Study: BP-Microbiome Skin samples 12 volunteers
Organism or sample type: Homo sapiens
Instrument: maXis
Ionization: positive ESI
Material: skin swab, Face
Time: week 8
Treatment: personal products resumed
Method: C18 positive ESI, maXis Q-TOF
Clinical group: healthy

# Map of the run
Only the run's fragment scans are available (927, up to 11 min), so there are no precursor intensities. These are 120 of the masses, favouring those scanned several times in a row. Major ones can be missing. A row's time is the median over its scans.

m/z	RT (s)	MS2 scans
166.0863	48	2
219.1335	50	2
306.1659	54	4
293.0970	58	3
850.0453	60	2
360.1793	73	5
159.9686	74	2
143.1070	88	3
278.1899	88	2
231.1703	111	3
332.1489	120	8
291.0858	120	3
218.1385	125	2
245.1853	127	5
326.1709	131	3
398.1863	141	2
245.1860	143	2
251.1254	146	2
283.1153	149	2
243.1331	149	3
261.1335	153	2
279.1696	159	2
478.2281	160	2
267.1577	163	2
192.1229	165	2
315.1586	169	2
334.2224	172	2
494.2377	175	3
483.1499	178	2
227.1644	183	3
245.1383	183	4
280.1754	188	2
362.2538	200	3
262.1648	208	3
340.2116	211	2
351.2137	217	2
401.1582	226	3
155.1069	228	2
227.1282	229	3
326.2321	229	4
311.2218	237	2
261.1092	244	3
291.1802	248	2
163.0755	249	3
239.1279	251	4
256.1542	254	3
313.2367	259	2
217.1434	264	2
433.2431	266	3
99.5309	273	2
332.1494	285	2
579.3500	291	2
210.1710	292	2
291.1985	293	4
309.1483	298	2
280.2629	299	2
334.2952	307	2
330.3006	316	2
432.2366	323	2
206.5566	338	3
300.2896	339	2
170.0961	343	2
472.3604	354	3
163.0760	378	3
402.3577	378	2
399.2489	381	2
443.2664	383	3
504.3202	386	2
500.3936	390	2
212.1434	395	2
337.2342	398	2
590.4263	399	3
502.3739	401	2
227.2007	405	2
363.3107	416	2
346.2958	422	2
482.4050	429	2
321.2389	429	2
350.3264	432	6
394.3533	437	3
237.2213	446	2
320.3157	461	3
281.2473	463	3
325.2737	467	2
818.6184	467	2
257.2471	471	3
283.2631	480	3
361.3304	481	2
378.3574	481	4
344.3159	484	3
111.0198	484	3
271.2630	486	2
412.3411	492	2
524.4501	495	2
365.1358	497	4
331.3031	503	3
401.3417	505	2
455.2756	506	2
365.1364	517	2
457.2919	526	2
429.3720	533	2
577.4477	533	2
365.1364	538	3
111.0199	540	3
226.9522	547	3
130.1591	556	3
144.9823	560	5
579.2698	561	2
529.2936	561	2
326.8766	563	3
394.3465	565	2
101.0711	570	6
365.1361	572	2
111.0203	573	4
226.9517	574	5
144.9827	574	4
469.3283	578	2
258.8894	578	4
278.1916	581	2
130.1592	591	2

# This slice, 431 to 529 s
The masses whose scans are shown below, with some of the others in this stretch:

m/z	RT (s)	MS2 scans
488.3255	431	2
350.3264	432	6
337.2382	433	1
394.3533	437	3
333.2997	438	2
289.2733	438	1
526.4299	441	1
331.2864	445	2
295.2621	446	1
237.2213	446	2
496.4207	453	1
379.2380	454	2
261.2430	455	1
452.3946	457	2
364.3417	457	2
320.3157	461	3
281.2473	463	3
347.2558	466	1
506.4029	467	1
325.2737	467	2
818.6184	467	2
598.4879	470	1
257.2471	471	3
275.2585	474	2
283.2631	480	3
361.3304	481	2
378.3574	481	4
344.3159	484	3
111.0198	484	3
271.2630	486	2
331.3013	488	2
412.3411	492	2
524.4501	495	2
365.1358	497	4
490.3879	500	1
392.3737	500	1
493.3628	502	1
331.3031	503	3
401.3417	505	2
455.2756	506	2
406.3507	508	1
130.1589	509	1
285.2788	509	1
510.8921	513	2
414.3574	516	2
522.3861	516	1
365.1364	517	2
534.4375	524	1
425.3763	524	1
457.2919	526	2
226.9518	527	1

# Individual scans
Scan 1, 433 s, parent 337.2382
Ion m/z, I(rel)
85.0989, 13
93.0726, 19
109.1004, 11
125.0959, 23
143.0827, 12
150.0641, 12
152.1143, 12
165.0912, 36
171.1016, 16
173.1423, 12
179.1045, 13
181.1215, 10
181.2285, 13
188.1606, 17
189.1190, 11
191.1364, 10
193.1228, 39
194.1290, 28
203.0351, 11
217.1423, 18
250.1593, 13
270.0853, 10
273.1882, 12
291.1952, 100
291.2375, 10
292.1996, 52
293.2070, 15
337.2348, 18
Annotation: The ion is C20H33O4+.
Peak formulas, by exact mass: 337.2348 precursor; 291.1952 C18H27O3+ (C2H6O lost); 217.1423 C11H21O4+ (C9H12 lost); 193.1228 C12H17O2+ (C8H16O2 lost); 181.1215 C11H17O2+ (C9H16O2 lost); 171.1016 C9H15O3+ (C11H18O lost); 165.0912 C10H13O2+ (C10H20O2 lost); 125.0959 C8H13O+; 109.1004 C8H13+

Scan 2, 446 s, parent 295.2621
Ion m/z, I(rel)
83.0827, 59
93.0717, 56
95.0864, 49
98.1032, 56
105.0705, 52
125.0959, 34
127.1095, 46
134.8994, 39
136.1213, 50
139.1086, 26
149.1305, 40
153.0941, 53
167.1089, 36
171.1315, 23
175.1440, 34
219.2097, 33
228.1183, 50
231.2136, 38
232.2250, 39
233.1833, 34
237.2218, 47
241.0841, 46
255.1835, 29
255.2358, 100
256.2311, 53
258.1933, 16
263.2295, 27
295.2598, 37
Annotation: Low-mass fragments fit 95.0864 C7H11+. No confident formula. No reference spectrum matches.

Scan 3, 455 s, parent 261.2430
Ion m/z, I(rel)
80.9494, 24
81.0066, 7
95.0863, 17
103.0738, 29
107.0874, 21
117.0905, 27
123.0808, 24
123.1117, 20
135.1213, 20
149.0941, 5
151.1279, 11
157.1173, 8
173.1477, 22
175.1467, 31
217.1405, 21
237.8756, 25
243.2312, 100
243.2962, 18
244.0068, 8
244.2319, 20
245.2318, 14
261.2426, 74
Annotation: Best ion formula, uncertain: C15H33O3+. This ion alone may not settle the call.

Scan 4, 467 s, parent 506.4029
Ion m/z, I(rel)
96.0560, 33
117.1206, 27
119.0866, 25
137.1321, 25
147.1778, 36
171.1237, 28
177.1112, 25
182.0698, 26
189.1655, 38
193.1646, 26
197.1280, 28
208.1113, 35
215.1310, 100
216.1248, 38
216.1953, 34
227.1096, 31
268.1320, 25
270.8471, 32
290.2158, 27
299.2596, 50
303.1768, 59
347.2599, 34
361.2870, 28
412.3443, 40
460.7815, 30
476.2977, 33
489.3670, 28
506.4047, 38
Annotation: No confident formula. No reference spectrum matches.

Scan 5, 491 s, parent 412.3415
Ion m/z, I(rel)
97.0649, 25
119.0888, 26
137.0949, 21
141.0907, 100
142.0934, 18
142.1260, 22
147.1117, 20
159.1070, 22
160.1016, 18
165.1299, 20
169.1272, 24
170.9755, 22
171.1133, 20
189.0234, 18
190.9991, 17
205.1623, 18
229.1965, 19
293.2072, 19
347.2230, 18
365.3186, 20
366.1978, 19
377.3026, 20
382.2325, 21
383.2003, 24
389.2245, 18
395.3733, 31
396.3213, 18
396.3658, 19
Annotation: Best ion formula, uncertain: C24H46NO4+. A better scan would help confirm this. Much of the strong signal is not assigned to this ion.

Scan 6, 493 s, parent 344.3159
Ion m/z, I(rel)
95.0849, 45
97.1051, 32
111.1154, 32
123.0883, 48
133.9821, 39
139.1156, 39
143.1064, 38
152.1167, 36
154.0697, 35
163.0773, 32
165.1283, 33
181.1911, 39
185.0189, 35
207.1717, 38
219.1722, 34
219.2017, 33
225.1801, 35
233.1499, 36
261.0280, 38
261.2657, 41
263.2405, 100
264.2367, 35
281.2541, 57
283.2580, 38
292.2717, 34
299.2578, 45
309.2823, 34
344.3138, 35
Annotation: Best ion formula, uncertain: C20H42NO3+. A better scan would help confirm this. Much of the strong signal is not assigned to this ion.

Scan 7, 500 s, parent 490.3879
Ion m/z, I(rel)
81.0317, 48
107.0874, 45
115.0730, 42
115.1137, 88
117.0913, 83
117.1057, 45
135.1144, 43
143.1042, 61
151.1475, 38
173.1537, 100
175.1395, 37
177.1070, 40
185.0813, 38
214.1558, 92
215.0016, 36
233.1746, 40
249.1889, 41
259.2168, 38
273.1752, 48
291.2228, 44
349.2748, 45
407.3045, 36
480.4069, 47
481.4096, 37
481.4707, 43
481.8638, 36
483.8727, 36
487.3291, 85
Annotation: Best ion formula, uncertain: C30H52NO4+. Much of the strong signal is not assigned to this ion.

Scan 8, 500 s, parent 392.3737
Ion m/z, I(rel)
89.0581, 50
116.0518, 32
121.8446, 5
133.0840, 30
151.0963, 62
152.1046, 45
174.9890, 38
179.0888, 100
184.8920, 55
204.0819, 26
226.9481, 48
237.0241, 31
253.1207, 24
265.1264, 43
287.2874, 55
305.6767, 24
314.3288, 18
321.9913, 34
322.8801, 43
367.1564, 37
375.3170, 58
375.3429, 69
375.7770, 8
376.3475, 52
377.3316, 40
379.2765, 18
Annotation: Best ion formula, uncertain: C22H50NO4+. A better scan would help confirm this. Much of the strong signal is not assigned to this ion.

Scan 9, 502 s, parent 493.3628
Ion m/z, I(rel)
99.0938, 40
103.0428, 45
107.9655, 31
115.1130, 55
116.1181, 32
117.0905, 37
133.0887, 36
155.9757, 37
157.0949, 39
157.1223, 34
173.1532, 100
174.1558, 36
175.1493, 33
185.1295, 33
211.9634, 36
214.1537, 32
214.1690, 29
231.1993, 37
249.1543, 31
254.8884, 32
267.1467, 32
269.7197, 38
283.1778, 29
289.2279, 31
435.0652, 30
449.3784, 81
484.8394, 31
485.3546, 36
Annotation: Low-mass fragments fit 116.1181 C5H14N3+, 115.1130 C7H15O+. No confident formula. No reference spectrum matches.

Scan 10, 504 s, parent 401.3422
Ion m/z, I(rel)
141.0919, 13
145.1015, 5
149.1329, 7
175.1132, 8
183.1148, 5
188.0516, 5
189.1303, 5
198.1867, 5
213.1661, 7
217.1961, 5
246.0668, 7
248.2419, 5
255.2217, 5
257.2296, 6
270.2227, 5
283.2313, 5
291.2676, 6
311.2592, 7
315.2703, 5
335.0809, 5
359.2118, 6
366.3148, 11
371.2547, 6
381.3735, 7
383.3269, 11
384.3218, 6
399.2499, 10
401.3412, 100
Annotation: The ion is C27H45O2+.

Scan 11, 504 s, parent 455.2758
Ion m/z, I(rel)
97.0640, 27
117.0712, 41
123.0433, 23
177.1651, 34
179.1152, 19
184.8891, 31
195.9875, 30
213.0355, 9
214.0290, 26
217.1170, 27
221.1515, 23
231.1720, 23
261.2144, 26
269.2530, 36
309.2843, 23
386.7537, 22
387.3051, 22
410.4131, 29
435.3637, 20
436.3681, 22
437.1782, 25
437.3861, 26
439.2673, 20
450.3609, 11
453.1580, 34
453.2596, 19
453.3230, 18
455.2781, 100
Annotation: Best ion formula, uncertain: C26H40NaO5+. This ion alone may not settle the call.

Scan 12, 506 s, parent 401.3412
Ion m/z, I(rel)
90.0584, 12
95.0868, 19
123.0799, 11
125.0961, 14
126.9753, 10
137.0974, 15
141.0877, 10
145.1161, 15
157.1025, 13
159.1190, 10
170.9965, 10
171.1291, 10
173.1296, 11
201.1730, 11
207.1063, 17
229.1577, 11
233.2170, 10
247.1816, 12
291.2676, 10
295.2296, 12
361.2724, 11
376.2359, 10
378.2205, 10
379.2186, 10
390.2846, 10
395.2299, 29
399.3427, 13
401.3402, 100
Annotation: Best ion formula, uncertain: C27H45O2+.

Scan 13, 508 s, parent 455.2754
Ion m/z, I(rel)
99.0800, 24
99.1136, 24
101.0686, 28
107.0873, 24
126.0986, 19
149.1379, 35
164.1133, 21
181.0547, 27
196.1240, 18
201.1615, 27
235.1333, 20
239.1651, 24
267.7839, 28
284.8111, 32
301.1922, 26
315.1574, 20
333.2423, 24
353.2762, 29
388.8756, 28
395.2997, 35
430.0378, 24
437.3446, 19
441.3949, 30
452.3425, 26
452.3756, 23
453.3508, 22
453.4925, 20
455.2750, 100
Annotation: Best ion formula, uncertain: C26H40NaO5+. This ion alone may not settle the call. Much of the strong signal is not assigned to this ion.

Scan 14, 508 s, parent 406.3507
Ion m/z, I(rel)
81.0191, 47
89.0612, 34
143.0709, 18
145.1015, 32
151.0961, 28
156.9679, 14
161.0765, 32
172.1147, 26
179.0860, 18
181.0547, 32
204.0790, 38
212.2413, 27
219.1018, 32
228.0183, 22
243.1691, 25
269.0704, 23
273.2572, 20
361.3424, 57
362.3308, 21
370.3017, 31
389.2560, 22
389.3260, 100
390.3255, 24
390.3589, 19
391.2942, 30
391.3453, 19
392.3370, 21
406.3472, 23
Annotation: Losses from the precursor: NH3 to 389.3260. Low-mass fragments fit 145.1015 C11H13+. No confident formula. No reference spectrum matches.

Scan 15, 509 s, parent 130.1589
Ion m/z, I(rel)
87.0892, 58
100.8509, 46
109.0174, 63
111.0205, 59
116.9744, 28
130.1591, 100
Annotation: Best ion formula, uncertain: C8H20N+. Much of the strong signal is not assigned to this ion.

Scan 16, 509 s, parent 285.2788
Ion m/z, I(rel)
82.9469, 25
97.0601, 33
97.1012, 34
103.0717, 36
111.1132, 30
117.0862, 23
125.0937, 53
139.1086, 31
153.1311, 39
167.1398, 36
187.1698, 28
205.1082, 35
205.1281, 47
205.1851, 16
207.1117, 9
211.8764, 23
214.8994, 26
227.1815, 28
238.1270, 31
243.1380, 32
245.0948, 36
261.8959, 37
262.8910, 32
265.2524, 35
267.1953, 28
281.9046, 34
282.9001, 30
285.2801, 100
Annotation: Best ion formula, uncertain: C18H37O2+. A better scan would help confirm this. Much of the strong signal is not assigned to this ion.

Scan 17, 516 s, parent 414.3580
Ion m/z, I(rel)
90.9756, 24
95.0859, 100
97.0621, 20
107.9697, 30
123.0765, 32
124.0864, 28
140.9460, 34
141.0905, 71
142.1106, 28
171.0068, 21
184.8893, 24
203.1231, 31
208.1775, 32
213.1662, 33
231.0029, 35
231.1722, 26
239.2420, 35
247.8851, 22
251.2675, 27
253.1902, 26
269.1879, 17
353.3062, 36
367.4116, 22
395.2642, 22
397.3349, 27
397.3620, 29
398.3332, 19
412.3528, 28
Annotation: Best ion formula, uncertain: C24H48NO4+. Much of the strong signal is not assigned to this ion.

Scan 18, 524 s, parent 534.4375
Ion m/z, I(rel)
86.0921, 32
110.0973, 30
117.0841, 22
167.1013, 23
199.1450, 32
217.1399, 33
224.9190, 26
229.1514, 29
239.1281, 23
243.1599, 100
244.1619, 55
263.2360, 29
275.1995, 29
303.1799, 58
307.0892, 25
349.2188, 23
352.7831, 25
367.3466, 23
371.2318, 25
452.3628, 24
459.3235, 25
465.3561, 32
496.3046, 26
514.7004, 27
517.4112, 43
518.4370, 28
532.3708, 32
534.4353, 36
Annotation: Losses from the precursor: NH3 to 517.4112. Low-mass fragments fit 110.0973 C7H12N+. No confident formula. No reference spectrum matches.

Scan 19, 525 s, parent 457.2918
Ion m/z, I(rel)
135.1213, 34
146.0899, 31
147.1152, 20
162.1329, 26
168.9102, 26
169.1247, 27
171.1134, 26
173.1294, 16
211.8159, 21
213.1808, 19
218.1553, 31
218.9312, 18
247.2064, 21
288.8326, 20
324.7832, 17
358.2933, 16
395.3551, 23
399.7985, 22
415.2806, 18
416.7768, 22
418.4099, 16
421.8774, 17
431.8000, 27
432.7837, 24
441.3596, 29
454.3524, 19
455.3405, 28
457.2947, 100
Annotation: Best ion formula, uncertain: C26H42NaO5+. This ion alone may not settle the call. Much of the strong signal is not assigned to this ion.

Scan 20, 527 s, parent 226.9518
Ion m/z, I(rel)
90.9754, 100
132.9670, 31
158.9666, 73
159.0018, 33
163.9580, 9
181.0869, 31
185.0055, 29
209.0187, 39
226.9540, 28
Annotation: Likely salt cluster ion. A better scan would help confirm this.

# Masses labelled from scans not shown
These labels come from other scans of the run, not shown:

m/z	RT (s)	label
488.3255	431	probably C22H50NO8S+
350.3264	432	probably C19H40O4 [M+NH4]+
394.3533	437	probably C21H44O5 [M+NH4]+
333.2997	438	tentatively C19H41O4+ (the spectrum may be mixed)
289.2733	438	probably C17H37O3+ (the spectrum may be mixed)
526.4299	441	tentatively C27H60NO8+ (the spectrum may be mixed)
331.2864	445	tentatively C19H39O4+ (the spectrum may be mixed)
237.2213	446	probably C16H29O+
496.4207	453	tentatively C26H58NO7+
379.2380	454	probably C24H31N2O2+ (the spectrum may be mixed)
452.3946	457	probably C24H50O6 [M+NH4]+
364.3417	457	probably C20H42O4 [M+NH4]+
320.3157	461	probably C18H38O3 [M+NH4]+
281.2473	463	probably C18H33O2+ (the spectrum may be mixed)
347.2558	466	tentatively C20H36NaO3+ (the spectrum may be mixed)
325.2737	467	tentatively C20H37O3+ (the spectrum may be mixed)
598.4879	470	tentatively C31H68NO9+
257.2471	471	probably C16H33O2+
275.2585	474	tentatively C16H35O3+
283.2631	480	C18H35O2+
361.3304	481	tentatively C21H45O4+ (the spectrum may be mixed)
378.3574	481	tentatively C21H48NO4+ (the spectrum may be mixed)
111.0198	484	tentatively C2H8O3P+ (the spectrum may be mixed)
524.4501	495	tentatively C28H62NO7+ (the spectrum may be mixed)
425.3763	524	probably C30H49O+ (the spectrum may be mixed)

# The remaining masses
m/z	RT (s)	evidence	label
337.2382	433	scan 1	C20H33O4+
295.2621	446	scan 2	not assigned
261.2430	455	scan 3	tentatively C15H33O3+
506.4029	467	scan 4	not assigned
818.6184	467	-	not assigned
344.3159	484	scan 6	tentatively C20H42NO3+ (the spectrum may be mixed)
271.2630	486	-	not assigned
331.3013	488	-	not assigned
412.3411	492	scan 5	tentatively C24H46NO4+ (the spectrum may be mixed)
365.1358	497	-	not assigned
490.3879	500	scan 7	tentatively C30H52NO4+ (the spectrum may be mixed)
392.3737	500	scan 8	tentatively C22H50NO4+ (the spectrum may be mixed)
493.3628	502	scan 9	not assigned
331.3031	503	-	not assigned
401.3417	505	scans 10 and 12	probably C27H45O2+
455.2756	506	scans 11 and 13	tentatively C26H40NaO5+
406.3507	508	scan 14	not assigned
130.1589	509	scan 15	tentatively C8H20N+ (the spectrum may be mixed)
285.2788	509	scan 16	tentatively C18H37O2+ (the spectrum may be mixed)
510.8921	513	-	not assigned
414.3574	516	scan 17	tentatively C24H48NO4+ (the spectrum may be mixed)
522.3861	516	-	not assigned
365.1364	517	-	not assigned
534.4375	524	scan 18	not assigned
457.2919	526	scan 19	tentatively C26H42NaO5+ (the spectrum may be mixed)
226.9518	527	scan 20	probably a salt cluster ion